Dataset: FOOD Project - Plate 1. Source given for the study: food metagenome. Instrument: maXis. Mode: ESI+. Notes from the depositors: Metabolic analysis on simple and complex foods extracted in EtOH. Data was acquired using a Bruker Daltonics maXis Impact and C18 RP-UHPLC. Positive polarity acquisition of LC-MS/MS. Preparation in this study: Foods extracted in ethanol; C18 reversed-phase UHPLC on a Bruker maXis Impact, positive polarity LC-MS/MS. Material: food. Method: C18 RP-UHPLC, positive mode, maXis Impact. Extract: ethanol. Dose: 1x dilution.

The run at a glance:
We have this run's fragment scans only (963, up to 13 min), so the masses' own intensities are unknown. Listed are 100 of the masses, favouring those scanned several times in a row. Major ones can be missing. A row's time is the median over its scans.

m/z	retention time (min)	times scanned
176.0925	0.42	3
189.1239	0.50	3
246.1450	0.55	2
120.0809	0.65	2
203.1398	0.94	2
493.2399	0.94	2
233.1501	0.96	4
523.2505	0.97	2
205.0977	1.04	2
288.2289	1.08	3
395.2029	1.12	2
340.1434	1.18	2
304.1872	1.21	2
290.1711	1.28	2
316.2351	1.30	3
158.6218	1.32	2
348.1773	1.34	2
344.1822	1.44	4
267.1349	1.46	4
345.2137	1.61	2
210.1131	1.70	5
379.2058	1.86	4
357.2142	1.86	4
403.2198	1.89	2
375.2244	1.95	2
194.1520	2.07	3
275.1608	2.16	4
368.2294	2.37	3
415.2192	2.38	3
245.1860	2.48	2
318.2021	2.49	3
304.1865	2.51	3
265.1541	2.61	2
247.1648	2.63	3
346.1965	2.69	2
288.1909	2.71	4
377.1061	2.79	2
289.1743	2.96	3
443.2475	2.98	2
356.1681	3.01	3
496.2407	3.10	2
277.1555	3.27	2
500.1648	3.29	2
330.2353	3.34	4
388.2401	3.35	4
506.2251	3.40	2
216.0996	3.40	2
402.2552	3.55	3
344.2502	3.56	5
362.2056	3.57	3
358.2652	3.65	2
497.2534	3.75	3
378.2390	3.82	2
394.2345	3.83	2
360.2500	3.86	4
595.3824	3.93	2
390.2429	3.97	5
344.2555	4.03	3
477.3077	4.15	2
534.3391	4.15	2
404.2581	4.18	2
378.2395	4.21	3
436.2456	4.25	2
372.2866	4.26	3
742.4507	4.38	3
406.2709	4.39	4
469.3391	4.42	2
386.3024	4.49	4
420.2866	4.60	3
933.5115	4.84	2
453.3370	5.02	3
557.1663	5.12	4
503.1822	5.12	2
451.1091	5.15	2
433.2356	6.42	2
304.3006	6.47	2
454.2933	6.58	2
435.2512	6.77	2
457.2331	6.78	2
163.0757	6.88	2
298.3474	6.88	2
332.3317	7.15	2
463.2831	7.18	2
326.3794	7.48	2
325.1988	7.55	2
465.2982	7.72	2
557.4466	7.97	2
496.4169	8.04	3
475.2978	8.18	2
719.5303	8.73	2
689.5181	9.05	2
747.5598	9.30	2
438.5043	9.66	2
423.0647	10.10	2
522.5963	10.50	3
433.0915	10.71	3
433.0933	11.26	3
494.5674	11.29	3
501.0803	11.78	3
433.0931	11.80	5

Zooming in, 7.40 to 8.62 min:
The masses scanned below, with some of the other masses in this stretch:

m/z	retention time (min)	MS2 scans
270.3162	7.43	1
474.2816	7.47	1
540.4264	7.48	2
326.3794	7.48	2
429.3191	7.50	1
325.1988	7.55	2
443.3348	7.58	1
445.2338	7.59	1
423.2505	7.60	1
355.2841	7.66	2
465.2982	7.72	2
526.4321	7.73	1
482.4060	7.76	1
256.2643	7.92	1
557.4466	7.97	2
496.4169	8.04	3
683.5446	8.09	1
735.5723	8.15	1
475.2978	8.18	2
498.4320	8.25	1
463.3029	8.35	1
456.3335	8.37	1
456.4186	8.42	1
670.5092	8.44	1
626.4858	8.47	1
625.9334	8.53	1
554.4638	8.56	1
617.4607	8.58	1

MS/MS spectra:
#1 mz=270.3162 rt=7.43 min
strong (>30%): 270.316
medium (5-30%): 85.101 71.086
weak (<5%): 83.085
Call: Composition C18H40N+; not identified further.
Annotated peaks:
  71.086 = C5H11+
  85.101 = C6H13+
  270.316 = precursor

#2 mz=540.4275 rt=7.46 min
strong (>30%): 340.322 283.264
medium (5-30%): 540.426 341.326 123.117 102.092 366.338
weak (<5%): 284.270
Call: Ion C31H58NO6+, likely [M+H]+ of C31H57NO6; structure open. Class: Fatty Acyls.
Annotated peaks:
  102.092 = C5H12NO+
  123.117 = C9H15+
  283.264 = C18H35O2+
  340.322 = C21H42NO2+
  366.338 = C23H44NO2+
  540.426 = precursor
Ranked candidates for C31H57NO6 [M+H]+:
  CCCCCCCCCCCCCCCC(=O)OCCN1C(C)(C)CC(OC(=O)CCC(=O)O)CC1(C)C (in silico) (23%)
  none of these (77%)

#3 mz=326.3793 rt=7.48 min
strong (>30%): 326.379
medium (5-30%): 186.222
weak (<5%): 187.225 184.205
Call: [M]+ of C22H48N: Didecyl-dimethylammonium, CCCCCCCCCC[N+](C)(C)CCCCCCCCCC, or an isomer much like it.
Annotated peaks:
  186.222 = C12H28N+
  326.379 = precursor

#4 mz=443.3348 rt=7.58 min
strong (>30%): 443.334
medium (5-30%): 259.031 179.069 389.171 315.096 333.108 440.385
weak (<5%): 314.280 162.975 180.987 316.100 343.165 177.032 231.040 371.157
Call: Best ion formula, uncertain: C23H48NaO6+. Another ion of the same compound would help confirm this.

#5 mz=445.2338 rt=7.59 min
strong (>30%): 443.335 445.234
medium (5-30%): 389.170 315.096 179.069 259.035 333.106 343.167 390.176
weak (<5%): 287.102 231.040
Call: Best ion formula, uncertain: C20H39NaO7P+.

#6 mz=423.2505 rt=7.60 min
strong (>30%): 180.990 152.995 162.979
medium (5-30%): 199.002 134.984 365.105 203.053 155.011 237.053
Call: Tentatively dibutyl 2-dibutoxyphosphorylbutanedioate, CCCCOC(=O)CC(C(=O)OCCCC)P(=O)(OCCCC)OCCCC (C20H39O7P, [M+H]+).
Annotated peaks:
  134.984 = C3H4O4P+
  152.995 = C3H6O5P+
  155.011 = C3H8O5P+
  162.979 = C4H4O5P+
  180.990 = C4H6O6P+
  237.053 = C8H14O6P+
Ranked candidates for C20H39O7P [M+H]+:
  dibutyl 2-dibutoxyphosphorylbutanedioate, CCCCOC(=O)CC(C(=O)OCCCC)P(=O)(OCCCC)OCCCC (63%)
  none of these (37%)

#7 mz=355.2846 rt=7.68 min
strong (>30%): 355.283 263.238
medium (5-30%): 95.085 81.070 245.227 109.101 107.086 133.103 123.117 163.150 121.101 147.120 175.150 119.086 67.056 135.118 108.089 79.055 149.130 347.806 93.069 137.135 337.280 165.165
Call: Low-mass fragments fit 123.117 C9H15+, 121.101 C9H13+, 119.086 C9H11+, 109.101 C8H13+, 107.086 C8H11+, 81.070 C6H9+, 79.055 C6H7+. No confident formula. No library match.

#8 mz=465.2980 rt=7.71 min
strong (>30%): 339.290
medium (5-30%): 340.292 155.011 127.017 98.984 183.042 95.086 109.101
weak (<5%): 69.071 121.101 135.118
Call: Ion C23H46O7P+, likely [M+H]+ of C23H45O7P; structure open.
Annotated peaks:
  69.071 = C5H9+
  95.086 = C7H11+
  98.984 = H4O4P+
  109.101 = C8H13+
  121.101 = C9H13+
  127.017 = C2H8O4P+
  155.011 = C3H8O5P+
  183.042 = C5H12O5P+
  339.290 = C21H39O3+
Ranked candidates for C23H45O7P [M+H]+:
  CCCCCCCCC=CCCCCCCCC(=O)OCC(O)COP(=O)(O)OCC (48%)
  CCCCCCCCC=CCCCCCCCC(=O)OCC(O)COP(=O)(OC)OC (19%)
  none of these (33%)

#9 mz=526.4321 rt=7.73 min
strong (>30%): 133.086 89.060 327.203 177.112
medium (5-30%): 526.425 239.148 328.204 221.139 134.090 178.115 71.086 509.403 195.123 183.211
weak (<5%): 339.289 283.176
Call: Ion C27H60NO8+, likely [M+NH4]+ of C27H56O8; structure open.
Annotated peaks:
  71.086 = C5H11+
  183.211 = C13H27+
  195.123 = C8H19O5+
  283.176 = C12H27O7+
  327.203 = C14H31O8+
Ranked candidates for C27H56O8 [M+NH4]+:
  CCCCCCCCCCCCCOCCOCCOCCOCCOCCOCCOCCO (19%)
  CCCCCCCCCCCC(C)OCCOCCOCCOCCOCCOCCOCCO (in silico) (10%)
  none of these (71%)

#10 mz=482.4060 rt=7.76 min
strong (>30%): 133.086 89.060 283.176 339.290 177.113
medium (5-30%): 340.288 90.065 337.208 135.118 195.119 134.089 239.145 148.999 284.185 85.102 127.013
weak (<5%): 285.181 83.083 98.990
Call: Ion C25H56NO7+, likely [M+NH4]+ of C25H52O7; structure open. Class: Organooxygen compounds. This scan alone may not settle the call.
Annotated peaks:
  85.102 = C6H13+
  135.118 = C10H15+
  283.176 = C12H27O7+
Ranked candidates for C25H52O7 [M+NH4]+:
  CCCCCCCCCCCCCOCCOCCOCCOCCOCCOCCO (22%)
  CCCCCCCCCCCC(C)OCCOCCOCCOCCOCCOCCO (in silico) (6%)
  none of these (72%)

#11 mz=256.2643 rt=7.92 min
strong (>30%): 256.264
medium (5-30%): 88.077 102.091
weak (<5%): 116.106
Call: Likely Palmitamide, CCCCCCCCCCCCCCCC(N)=O or a close isomer (C16H33NO, [M+H]+).
Annotated peaks:
  88.077 = C4H10NO+
  102.091 = C5H12NO+
  256.264 = precursor

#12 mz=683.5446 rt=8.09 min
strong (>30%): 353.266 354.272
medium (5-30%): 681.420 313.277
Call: Composition C38H76NaO8+; not identified further. This scan alone may not settle the call.
Annotated peaks:
  353.266 = C19H38NaO4+

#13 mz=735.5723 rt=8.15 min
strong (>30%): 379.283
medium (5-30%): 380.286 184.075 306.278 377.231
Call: Composition C42H80NaO8+; not identified further.
Annotated peaks:
  377.231 = C20H34NaO5+
  379.283 = C21H40NaO4+

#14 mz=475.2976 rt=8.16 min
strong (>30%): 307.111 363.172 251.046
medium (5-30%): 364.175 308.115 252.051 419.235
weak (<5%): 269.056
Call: Ion C28H44O4P+, likely [M+H]+ of C28H43O4P; structure open.
Annotated peaks:
  251.046 = C12H12O4P+
  307.111 = C16H20O4P+
  363.172 = C20H28O4P+
  419.235 = C24H36O4P+ (C4H8 lost)

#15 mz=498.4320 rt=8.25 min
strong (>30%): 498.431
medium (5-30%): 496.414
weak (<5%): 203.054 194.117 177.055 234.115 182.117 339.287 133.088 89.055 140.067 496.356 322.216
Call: Candidate ion formulas, none certain: C33H56NO2+ 0.69. The first would be C33H55NO2 as [M+H]+. Under C33H56NO2+: fragment formulas: 194.117 C11H16NO2+, 182.117 C10H16NO2+. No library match.

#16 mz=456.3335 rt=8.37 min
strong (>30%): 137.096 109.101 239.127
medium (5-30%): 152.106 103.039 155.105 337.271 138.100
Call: Best ion formula, uncertain: C25H46NO6+.
Annotated peaks:
  103.039 = C4H7O3+
  109.101 = C8H13+
  137.096 = C9H13O+
Ranked candidates for C25H42O6 [M+NH4]+:
  COC(=O)C(C)C1CCC(C)(CCC=C(C)CCC(=O)C(C)(C)CCCC(C)=O)OO1 (12%)
  none of these (88%)

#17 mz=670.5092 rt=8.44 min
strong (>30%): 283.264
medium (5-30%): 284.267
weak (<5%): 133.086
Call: Likely CCCCCCCCCCCCCCCC(=O)OCCOCCOCCOCCOCCOCCOCCOCCOCCO or a close isomer (C34H68O11, [M+NH4]+).
Annotated peaks:
  133.086 = C6H13O3+
  283.264 = C18H35O2+

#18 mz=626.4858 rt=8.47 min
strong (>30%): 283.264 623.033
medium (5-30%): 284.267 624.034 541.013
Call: [M+NH4]+ of C32H64O10; a weak lead is CCCCCCCCCCCCCCCC(=O)OCCOCCOCCOCCOCCOCCOCCOCCO or something close to it. This scan alone may not settle the call.
Annotated peaks:
  283.264 = C18H35O2+

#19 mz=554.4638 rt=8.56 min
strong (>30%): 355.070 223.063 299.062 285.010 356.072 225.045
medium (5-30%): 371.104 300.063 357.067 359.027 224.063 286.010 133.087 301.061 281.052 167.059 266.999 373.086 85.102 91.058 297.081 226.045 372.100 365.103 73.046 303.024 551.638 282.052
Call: Low-mass fragments fit 85.102 C6H13+. No confident formula. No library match.

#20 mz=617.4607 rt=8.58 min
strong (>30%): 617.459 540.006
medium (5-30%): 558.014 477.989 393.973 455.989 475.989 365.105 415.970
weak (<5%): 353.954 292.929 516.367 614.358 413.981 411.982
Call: Best ion formula, uncertain: C32H66NaO9+. Another ion of the same compound would help confirm this.

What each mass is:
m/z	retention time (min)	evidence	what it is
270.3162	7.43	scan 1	C18H40N+
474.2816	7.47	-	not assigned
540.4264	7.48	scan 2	probably C31H57NO6 [M+H]+
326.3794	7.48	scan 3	Didecyl-dimethylammonium or an isomer, C22H48N [M]+, usually a lab contaminant
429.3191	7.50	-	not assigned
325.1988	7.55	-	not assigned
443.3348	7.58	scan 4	tentatively C23H48NaO6+
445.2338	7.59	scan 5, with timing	probably [M+Na]+ of the molecule that gives 423.2505 (tentatively dibutyl 2-dibutoxyphosphorylbutanedioate), usually a lab contaminant
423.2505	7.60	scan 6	tentatively dibutyl 2-dibutoxyphosphorylbutanedioate, C20H39O7P [M+H]+, usually a lab contaminant
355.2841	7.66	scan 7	not assigned
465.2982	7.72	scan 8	probably C23H45O7P [M+H]+
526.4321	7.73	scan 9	probably C27H56O8 [M+NH4]+
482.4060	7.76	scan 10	probably C25H52O7 [M+NH4]+
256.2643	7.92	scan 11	likely Palmitamide or an isomer, C16H33NO [M+H]+, usually a lab contaminant
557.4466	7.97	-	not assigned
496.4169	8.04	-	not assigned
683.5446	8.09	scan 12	probably C38H76NaO8+
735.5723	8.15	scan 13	C42H80NaO8+
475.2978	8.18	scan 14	probably C28H43O4P [M+H]+
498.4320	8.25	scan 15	not assigned
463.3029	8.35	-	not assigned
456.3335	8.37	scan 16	tentatively C25H46NO6+
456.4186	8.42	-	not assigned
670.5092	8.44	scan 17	likely CCCCCCCCCCCCCCCC(=O)OCCOCCOCCOCCOCCOCCOCCOCCOCCO or an isomer, C34H68O11 [M+NH4]+, usually a lab contaminant
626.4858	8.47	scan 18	tentatively CCCCCCCCCCCCCCCC(=O)OCCOCCOCCOCCOCCOCCOCCOCCO or an isomer, C32H64O10 [M+NH4]+, usually a lab contaminant
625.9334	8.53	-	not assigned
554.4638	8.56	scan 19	not assigned
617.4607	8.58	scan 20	tentatively C32H66NaO9+

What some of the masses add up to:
- At 7.60 min, 2 masses probably come from one molecule, tentatively dibutyl 2-dibutoxyphosphorylbutanedioate (C20H39O7P), usually a lab contaminant: 423.2505 [M+H]+ and 445.2338 [M+Na]+.